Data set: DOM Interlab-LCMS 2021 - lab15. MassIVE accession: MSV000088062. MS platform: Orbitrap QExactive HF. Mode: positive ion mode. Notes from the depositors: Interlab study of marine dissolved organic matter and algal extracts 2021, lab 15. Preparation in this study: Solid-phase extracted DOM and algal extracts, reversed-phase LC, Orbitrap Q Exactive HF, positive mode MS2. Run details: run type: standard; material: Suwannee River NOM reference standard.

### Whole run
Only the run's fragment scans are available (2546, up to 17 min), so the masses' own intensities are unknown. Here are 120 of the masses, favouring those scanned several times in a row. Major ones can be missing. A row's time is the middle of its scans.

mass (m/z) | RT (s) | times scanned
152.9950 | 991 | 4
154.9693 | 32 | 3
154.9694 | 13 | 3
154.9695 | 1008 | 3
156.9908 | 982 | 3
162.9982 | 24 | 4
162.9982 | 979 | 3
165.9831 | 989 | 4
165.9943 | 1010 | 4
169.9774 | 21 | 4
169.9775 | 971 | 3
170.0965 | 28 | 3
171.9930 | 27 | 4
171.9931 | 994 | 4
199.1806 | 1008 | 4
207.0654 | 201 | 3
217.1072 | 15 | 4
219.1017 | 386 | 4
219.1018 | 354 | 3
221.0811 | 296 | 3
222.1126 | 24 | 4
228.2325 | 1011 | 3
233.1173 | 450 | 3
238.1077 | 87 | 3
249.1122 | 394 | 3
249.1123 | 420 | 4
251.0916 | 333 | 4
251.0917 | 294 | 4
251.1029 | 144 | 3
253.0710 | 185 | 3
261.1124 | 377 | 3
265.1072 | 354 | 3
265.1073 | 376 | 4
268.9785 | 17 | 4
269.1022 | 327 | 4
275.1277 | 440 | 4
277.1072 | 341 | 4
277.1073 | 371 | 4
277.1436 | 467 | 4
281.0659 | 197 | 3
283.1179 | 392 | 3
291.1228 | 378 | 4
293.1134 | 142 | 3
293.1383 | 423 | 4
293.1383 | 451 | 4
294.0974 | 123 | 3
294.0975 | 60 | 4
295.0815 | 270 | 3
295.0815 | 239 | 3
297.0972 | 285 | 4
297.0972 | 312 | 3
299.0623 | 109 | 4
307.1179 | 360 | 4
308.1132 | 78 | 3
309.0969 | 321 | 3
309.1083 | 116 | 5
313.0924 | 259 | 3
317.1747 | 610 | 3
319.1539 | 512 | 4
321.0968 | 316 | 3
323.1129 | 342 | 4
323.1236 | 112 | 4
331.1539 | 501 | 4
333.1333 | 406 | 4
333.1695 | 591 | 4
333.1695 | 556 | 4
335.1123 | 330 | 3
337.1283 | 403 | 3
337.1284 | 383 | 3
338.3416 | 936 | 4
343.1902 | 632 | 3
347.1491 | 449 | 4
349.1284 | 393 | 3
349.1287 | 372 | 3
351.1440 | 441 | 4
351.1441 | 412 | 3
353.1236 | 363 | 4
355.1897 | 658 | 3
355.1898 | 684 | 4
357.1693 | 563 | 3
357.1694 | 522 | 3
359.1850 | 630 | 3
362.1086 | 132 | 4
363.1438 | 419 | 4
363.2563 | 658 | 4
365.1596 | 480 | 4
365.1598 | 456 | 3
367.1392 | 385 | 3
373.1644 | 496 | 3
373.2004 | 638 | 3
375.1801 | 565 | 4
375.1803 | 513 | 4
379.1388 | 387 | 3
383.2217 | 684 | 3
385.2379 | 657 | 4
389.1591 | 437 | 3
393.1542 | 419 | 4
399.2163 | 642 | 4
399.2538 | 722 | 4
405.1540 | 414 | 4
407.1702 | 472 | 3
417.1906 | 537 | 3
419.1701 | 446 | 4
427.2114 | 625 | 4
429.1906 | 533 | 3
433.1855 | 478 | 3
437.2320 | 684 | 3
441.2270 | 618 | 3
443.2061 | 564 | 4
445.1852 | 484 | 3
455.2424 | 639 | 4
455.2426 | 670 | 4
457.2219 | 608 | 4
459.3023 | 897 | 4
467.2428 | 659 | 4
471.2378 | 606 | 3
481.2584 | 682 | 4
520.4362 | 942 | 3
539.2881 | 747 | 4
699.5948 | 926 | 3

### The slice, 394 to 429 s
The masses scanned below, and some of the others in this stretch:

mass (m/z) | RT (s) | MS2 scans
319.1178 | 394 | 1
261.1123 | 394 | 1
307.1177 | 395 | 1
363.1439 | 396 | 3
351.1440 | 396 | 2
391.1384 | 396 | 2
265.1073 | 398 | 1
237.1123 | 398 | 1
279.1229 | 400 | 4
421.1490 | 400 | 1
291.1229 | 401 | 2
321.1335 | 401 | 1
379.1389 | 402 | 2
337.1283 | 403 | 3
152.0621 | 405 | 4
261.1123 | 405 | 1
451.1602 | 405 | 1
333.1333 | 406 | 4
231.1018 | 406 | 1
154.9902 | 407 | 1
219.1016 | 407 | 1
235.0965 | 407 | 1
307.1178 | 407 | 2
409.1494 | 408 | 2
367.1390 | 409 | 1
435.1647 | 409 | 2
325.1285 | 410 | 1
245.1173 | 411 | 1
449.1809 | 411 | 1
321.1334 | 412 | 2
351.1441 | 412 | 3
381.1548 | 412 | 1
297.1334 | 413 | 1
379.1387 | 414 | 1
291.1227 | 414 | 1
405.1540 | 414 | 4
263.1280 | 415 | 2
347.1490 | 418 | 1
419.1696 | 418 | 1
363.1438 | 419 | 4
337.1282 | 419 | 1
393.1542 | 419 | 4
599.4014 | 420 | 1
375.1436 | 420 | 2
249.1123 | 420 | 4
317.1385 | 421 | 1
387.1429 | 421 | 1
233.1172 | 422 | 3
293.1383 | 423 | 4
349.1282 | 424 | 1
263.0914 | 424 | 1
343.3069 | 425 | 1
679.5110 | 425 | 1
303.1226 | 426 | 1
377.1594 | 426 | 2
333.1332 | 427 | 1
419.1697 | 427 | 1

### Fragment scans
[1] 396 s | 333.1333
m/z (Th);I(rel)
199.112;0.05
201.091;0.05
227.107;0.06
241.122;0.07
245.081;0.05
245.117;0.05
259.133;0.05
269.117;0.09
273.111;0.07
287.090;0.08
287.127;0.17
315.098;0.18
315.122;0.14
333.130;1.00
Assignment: Losses from the precursor: CH2O2 + H2O to 269.117, C5H8O4 to 201.091.

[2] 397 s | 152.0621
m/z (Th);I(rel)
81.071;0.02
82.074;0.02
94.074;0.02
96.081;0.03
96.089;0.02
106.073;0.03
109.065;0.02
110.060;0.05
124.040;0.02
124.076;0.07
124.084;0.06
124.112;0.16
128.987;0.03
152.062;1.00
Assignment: No annotation.

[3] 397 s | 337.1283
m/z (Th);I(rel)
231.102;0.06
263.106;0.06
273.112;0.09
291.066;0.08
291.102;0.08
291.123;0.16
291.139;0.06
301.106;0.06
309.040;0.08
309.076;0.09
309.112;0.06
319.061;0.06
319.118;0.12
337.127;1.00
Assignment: Losses from the precursor: CH2O2 to 291.123, CH2O2 + H2O to 273.112. Formula candidates: C17H21O7+ 0.82. Top candidate: [M+H]+ of C17H20O7. If C17H21O7+: assigned product ions: 319.118 C17H19O6+, 291.123 C16H19O5+, 273.112 C16H17O4+, 231.102 C14H15O3+.

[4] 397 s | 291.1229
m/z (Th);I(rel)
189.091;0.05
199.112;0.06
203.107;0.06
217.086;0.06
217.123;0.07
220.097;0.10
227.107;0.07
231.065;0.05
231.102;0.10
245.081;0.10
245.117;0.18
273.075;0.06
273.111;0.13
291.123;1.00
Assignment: Likely formula C16H18O5 ([M+H]+, ion C16H19O5+).
Peak assignments: 189.091 = C12H13O2+ (loss of C4H6O3); 199.112 = C14H15O+ (loss of C2H4O4); 203.107 = C13H15O2+ (loss of C3H4O3); 217.086 = C13H13O3+ (loss of C3H6O2); 217.123 = C14H17O2+ (loss of C2H2O3); 227.107 = C15H15O2+ (loss of CH2O2 + H2O); 231.065 = C13H11O4+ (loss of C3H8O); 231.102 = C14H15O3+ (loss of C2H4O2); 245.117 = C15H17O3+ (loss of CH2O2); 291.123 = C16H19O5+ precursor

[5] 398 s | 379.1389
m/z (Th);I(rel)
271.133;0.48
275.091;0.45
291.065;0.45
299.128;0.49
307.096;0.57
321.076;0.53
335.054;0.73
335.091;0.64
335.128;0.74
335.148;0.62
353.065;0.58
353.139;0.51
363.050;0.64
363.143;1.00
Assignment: Tentative composition C19H23O8+. This scan alone may not settle the call.

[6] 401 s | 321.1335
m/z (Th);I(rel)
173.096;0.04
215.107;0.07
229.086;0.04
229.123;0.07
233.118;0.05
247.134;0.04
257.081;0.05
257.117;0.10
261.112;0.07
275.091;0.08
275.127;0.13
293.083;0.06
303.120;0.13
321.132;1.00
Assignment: Losses from the precursor: CH2O2 + H2O to 257.117, C2H2O3 to 247.134.

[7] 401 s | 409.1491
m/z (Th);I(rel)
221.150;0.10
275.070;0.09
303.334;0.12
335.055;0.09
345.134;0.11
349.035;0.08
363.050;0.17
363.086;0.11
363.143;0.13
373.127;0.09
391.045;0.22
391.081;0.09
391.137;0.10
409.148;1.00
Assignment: Losses from the precursor: CH2O2 + H2O to 345.134.

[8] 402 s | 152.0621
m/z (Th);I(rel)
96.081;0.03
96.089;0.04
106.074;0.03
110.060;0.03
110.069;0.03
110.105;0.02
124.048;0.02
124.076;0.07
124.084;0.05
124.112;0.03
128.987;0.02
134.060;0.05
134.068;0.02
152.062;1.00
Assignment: No confident match or formula.

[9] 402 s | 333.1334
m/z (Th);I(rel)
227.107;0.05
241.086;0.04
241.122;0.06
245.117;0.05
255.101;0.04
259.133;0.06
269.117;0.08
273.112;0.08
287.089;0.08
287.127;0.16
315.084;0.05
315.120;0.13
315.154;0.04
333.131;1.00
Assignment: Losses from the precursor: C2H2O3 to 259.133.

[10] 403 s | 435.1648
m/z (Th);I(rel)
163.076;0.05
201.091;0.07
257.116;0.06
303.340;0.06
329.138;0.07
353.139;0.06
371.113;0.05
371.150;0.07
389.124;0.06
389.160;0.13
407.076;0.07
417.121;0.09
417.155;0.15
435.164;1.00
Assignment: Likely formula C22H26O9 ([M+H]+, ion C22H27O9+).
Peak assignments: 163.076 = C10H11O2+; 201.091 = C13H13O2+; 353.139 = C21H21O5+; 371.113 = C20H19O7+; 371.150 = C21H23O6+ (loss of CH2O2 + H2O); 389.124 = C20H21O8+ (loss of C2H6O); 389.160 = C21H25O7+ (loss of CH2O2); 417.155 = C22H25O8+ (loss of H2O); 435.164 = C22H27O9+ precursor

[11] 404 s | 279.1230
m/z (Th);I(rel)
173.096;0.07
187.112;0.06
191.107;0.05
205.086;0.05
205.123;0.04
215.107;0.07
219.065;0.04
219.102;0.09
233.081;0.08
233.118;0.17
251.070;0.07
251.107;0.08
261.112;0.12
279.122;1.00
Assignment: Likely formula C15H18O5 ([M+H]+, ion C15H19O5+).
Peak assignments: 173.096 = C12H13O+ (loss of C3H6O4); 187.112 = C13H15O+ (loss of C2H4O4); 191.107 = C12H15O2+ (loss of C3H4O3); 205.086 = C12H13O3+ (loss of C3H6O2); 205.123 = C13H17O2+ (loss of C2H2O3); 215.107 = C14H15O2+ (loss of CH2O2 + H2O); 219.065 = C12H11O4+ (loss of C3H8O); 219.102 = C13H15O3+ (loss of C2H4O2); 233.118 = C14H17O3+ (loss of CH2O2); 279.122 = C15H19O5+ precursor

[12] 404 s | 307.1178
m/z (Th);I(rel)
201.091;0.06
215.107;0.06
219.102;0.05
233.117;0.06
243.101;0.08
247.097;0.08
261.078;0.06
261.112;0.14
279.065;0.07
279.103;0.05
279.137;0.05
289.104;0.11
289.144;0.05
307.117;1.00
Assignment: Losses from the precursor: C2H6O to 261.078, C2H4O2 to 247.097, C2H2O3 to 233.117.

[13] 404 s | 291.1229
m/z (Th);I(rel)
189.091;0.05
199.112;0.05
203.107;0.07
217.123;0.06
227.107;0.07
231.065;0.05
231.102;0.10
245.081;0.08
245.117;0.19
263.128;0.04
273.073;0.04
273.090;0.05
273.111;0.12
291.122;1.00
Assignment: Likely formula C16H18O5 ([M+H]+, ion C16H19O5+).
Peak assignments: 189.091 = C12H13O2+ (loss of C4H6O3); 199.112 = C14H15O+ (loss of C2H4O4); 203.107 = C13H15O2+ (loss of C3H4O3); 217.123 = C14H17O2+ (loss of C2H2O3); 231.065 = C13H11O4+ (loss of C3H8O); 231.102 = C14H15O3+ (loss of C2H4O2); 245.081 = C14H13O4+ (loss of C2H6O); 245.117 = C15H17O3+ (loss of CH2O2); 263.128 = C15H19O4+ (loss of CO); 291.122 = C16H19O5+ precursor

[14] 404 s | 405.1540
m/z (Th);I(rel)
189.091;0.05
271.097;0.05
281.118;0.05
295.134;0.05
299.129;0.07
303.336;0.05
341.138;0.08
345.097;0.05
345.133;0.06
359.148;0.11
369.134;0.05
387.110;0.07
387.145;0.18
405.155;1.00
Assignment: Ion formula C21H25O8+; adduct and structure open.
Peak assignments: 189.091 = C12H13O2+; 271.097 = C16H15O4+ (loss of C5H10O4); 281.118 = C18H17O3+ (loss of C3H8O5); 295.134 = C19H19O3+ (loss of C2H6O5); 299.129 = C18H19O4+ (loss of C3H6O4); 345.133 = C19H21O6+ (loss of C2H4O2); 369.134 = C21H21O6+ (loss of 2 H2O); 387.145 = C21H23O7+ (loss of H2O); 405.155 = C21H25O8+ precursor

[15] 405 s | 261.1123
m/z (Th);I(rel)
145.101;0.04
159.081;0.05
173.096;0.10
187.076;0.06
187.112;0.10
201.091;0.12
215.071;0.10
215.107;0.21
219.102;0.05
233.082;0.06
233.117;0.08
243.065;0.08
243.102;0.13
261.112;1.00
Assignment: Ion formula C15H17O4+; adduct and structure open. This scan alone may not settle the call.
Peak assignments: 145.101 = C11H13+ (loss of C4H4O4); 159.081 = C11H11O+ (loss of C4H6O3); 173.096 = C12H13O+ (loss of C3H4O3); 187.076 = C12H11O2+ (loss of C3H6O2); 187.112 = C13H15O+ (loss of C2H2O3); 201.091 = C13H13O2+ (loss of C2H4O2); 215.071 = C13H11O3+ (loss of C2H6O); 215.107 = C14H15O2+ (loss of CH2O2); 219.102 = C13H15O3+ (loss of C2H2O); 233.082 = C13H13O4+ (loss of C2H4); 233.117 = C14H17O3+ (loss of CO); 243.102 = C15H15O3+ (loss of H2O); 261.112 = C15H17O4+ precursor

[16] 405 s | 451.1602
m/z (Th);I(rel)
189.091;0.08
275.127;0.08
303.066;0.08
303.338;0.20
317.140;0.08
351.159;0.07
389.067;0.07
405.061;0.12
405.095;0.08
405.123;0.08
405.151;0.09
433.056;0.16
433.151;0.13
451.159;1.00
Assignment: Losses from the precursor: H2O to 433.151.

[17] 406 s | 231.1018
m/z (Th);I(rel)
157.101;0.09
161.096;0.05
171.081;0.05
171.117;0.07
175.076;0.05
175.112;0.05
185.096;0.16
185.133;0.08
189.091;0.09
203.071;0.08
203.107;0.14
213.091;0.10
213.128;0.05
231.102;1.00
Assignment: Ion formula C14H15O3+; adduct and structure open.
Peak assignments: 157.101 = C12H13+ (loss of C2H2O3); 161.096 = C11H13O+ (loss of C3H2O2); 171.081 = C12H11O+ (loss of C2H4O2); 175.076 = C11H11O2+ (loss of C3H4O); 175.112 = C12H15O+ (loss of C2O2); 185.096 = C13H13O+ (loss of CH2O2); 189.091 = C12H13O2+ (loss of C2H2O); 203.071 = C12H11O3+ (loss of C2H4); 203.107 = C13H15O2+ (loss of CO); 213.091 = C14H13O2+ (loss of H2O); 231.102 = C14H15O3+ precursor

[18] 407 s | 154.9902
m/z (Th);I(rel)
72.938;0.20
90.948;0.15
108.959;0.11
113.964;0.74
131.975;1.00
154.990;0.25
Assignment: Reads as inorganic or metal-containing ion.

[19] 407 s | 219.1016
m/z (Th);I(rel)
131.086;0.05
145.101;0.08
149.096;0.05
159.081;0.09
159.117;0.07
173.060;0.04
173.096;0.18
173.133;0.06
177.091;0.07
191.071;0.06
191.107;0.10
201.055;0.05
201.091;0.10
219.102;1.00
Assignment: Ion formula C13H15O3+; adduct and structure open.
Peak assignments: 131.086 = C10H11+ (loss of C3H4O3); 145.101 = C11H13+ (loss of C2H2O3); 149.096 = C10H13O+ (loss of C3H2O2); 159.081 = C11H11O+ (loss of C2H4O2); 173.060 = C11H9O2+ (loss of C2H6O); 173.096 = C12H13O+ (loss of CH2O2); 177.091 = C11H13O2+ (loss of C2H2O); 191.071 = C11H11O3+ (loss of C2H4); 191.107 = C12H15O2+ (loss of CO); 201.091 = C13H13O2+ (loss of H2O); 219.102 = C13H15O3+ precursor

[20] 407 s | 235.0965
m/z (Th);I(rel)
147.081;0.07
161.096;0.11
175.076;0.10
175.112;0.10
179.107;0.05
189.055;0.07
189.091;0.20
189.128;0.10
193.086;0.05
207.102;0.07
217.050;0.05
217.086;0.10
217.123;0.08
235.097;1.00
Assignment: Ion formula C13H15O4+; adduct and structure open.
Peak assignments: 147.081 = C10H11O+ (loss of C3H4O3); 161.096 = C11H13O+ (loss of C2H2O3); 175.076 = C11H11O2+ (loss of C2H4O2); 179.107 = C11H15O2+ (loss of C2O2); 189.055 = C11H9O3+ (loss of C2H6O); 189.091 = C12H13O2+ (loss of CH2O2); 193.086 = C11H13O3+ (loss of C2H2O); 207.102 = C12H15O3+ (loss of CO); 217.086 = C13H13O3+ (loss of H2O); 235.097 = C13H15O4+ precursor

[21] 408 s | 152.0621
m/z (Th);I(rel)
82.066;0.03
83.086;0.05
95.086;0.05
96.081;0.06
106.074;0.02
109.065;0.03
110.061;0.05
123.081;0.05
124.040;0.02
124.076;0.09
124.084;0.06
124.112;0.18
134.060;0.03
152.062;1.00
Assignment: No confident match or formula.

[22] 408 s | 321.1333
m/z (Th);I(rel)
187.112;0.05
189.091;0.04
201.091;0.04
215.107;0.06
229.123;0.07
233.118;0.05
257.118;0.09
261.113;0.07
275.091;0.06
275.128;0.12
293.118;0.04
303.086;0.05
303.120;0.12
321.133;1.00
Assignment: Losses from the precursor: C2H4O2 to 261.113, CH2O2 + H2O to 257.118, C5H8O4 to 189.091.

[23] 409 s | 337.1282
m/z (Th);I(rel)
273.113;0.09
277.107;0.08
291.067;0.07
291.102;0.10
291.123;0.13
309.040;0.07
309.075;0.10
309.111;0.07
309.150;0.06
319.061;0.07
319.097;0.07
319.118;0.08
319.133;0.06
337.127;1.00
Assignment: Losses from the precursor: H2O to 319.118, CH2O2 to 291.123, C2H4O2 to 277.107, CH2O2 + H2O to 273.113.

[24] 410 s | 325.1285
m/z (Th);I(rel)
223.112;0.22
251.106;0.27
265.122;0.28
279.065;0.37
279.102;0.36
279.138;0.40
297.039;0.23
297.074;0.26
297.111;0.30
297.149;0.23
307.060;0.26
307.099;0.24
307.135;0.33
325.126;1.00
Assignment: Ion formula C16H21O7+; adduct and structure open. This ion alone may not settle the call.

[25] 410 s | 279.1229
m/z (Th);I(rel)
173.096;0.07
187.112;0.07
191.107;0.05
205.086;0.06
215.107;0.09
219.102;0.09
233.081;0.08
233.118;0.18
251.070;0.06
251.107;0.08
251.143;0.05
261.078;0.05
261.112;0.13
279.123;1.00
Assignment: Ion formula C15H19O5+; adduct and structure open.
Peak assignments: 173.096 = C12H13O+ (loss of C3H6O4); 187.112 = C13H15O+ (loss of C2H4O4); 191.107 = C12H15O2+ (loss of C3H4O3); 205.086 = C12H13O3+ (loss of C3H6O2); 215.107 = C14H15O2+ (loss of CH2O2 + H2O); 219.102 = C13H15O3+ (loss of C2H4O2); 233.081 = C13H13O4+ (loss of C2H6O); 233.118 = C14H17O3+ (loss of CH2O2); 261.112 = C15H17O4+ (loss of H2O); 279.123 = C15H19O5+ precursor

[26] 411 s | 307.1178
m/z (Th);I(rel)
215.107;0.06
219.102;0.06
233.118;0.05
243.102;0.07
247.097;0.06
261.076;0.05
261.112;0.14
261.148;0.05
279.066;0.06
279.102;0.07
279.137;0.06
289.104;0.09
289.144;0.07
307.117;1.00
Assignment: Losses from the precursor: CH2O2 to 261.112, C2H4O2 to 247.097, CH2O2 + H2O to 243.102, C2H2O3 to 233.118.

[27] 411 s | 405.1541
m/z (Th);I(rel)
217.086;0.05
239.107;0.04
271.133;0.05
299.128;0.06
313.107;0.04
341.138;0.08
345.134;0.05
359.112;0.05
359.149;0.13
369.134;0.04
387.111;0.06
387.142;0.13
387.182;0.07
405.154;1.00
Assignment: Ion formula C21H25O8+; adduct and structure open.

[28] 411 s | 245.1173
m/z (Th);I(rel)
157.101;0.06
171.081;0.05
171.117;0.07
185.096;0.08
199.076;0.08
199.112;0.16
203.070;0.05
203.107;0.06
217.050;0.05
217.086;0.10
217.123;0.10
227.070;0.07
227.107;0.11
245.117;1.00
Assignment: Ion formula C15H17O3+; adduct and structure open.
Peak assignments: 157.101 = C12H13+ (loss of C3H4O3); 171.081 = C12H11O+ (loss of C3H6O2); 171.117 = C13H15+ (loss of C2H2O3); 185.096 = C13H13O+ (loss of C2H4O2); 199.076 = C13H11O2+ (loss of C2H6O); 199.112 = C14H15O+ (loss of CH2O2); 203.070 = C12H11O3+ (loss of C3H6); 203.107 = C13H15O2+ (loss of C2H2O); 217.086 = C13H13O3+ (loss of C2H4); 217.123 = C14H17O2+ (loss of CO); 227.107 = C15H15O2+ (loss of H2O); 245.117 = C15H17O3+ precursor

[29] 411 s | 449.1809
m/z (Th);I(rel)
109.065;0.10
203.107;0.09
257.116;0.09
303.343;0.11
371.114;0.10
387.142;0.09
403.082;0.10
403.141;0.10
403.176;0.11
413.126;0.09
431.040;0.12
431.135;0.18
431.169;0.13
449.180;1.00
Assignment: Tentative composition C23H29O9+.
Peak assignments: 109.065 = C7H9O+; 203.107 = C13H15O2+; 371.114 = C20H19O7+; 403.141 = C21H23O8+ (loss of C2H6O); 403.176 = C22H27O7+ (loss of CH2O2); 449.180 = C23H29O9+ precursor

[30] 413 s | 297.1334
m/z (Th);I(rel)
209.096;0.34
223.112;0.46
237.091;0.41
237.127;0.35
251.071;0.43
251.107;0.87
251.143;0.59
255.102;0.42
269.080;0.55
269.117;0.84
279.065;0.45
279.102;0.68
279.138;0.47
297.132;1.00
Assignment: Ion formula C15H21O6+; adduct and structure open. This ion alone may not settle the call.

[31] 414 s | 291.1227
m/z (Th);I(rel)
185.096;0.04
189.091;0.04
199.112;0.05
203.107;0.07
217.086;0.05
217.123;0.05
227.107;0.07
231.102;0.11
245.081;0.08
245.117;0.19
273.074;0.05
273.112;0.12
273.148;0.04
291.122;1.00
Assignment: Likely formula C16H18O5 ([M+H]+, ion C16H19O5+).
Peak assignments: 185.096 = C13H13O+ (loss of C3H6O4); 189.091 = C12H13O2+ (loss of C4H6O3); 199.112 = C14H15O+ (loss of C2H4O4); 203.107 = C13H15O2+ (loss of C3H4O3); 217.086 = C13H13O3+ (loss of C3H6O2); 217.123 = C14H17O2+ (loss of C2H2O3); 227.107 = C15H15O2+ (loss of CH2O2 + H2O); 231.102 = C14H15O3+ (loss of C2H4O2); 245.081 = C14H13O4+ (loss of C2H6O); 245.117 = C15H17O3+ (loss of CH2O2); 291.122 = C16H19O5+ precursor

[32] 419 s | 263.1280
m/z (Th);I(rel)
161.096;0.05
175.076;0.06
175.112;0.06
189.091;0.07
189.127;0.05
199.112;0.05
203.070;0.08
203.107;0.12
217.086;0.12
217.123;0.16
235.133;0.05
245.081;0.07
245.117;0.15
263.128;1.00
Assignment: Ion formula C15H19O4+; adduct and structure open.
Peak assignments: 161.096 = C11H13O+ (loss of C4H6O3); 175.076 = C11H11O2+ (loss of C4H8O2); 175.112 = C12H15O+ (loss of C3H4O3); 189.091 = C12H13O2+ (loss of C3H6O2); 189.127 = C13H17O+ (loss of C2H2O3); 199.112 = C14H15O+ (loss of CH2O2 + H2O); 203.070 = C12H11O3+ (loss of C3H8O); 203.107 = C13H15O2+ (loss of C2H4O2); 217.086 = C13H13O3+ (loss of C2H6O); 217.123 = C14H17O2+ (loss of CH2O2); 235.133 = C14H19O3+ (loss of CO); 263.128 = C15H19O4+ precursor

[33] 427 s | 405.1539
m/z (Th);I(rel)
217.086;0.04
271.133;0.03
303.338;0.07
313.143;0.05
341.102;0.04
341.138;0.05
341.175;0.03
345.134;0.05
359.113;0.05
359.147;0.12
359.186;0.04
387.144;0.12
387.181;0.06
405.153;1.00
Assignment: Losses from the precursor: C2H6O to 359.113, C2H4O2 to 345.134.

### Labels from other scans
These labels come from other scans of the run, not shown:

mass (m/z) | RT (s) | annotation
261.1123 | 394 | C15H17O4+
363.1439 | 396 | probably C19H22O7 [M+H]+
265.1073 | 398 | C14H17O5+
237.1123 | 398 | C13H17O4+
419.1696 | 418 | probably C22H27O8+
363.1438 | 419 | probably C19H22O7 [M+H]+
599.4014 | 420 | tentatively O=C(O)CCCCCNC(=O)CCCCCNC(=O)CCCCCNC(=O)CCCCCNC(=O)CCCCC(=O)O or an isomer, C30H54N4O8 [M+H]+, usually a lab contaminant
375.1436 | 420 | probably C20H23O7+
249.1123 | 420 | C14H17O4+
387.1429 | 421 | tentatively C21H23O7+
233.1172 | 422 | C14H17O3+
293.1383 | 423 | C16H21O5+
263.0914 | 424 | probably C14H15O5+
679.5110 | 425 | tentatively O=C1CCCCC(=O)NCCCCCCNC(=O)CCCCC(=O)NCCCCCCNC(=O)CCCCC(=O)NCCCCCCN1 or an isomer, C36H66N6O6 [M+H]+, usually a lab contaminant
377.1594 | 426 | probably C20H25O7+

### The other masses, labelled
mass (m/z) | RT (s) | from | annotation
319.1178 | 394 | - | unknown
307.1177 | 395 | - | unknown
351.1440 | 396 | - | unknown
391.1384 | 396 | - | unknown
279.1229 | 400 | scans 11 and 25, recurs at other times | probably C15H18O5 [M+H]+ (perhaps background, or a peak's tail)
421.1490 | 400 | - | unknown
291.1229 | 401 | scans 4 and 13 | probably C16H18O5 [M+H]+
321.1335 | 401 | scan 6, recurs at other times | unknown (perhaps background, or a peak's tail)
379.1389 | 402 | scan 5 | tentatively C19H23O8+
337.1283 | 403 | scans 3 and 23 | unknown
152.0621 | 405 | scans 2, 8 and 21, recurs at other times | unknown (perhaps background, or a peak's tail)
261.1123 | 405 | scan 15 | probably C15H17O4+
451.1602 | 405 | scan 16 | unknown
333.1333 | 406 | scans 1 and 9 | unknown
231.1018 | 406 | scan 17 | C14H15O3+
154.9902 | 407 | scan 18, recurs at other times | probably an inorganic or metal-containing ion (perhaps background, or a peak's tail)
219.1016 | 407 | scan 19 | C13H15O3+
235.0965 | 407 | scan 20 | C13H15O4+
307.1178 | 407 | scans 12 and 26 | unknown
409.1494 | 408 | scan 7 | unknown
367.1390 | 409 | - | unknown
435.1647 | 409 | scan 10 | probably C22H26O9 [M+H]+
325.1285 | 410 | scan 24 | probably C16H21O7+
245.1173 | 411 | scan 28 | C15H17O3+
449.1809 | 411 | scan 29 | tentatively C23H29O9+
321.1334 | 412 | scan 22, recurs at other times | unknown (perhaps background, or a peak's tail)
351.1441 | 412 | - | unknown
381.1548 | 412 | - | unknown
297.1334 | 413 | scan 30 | probably C15H21O6+
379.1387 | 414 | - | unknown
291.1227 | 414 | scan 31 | probably C16H18O5 [M+H]+
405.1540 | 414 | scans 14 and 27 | C21H25O8+
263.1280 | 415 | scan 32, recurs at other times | C15H19O4+ (perhaps background, or a peak's tail)
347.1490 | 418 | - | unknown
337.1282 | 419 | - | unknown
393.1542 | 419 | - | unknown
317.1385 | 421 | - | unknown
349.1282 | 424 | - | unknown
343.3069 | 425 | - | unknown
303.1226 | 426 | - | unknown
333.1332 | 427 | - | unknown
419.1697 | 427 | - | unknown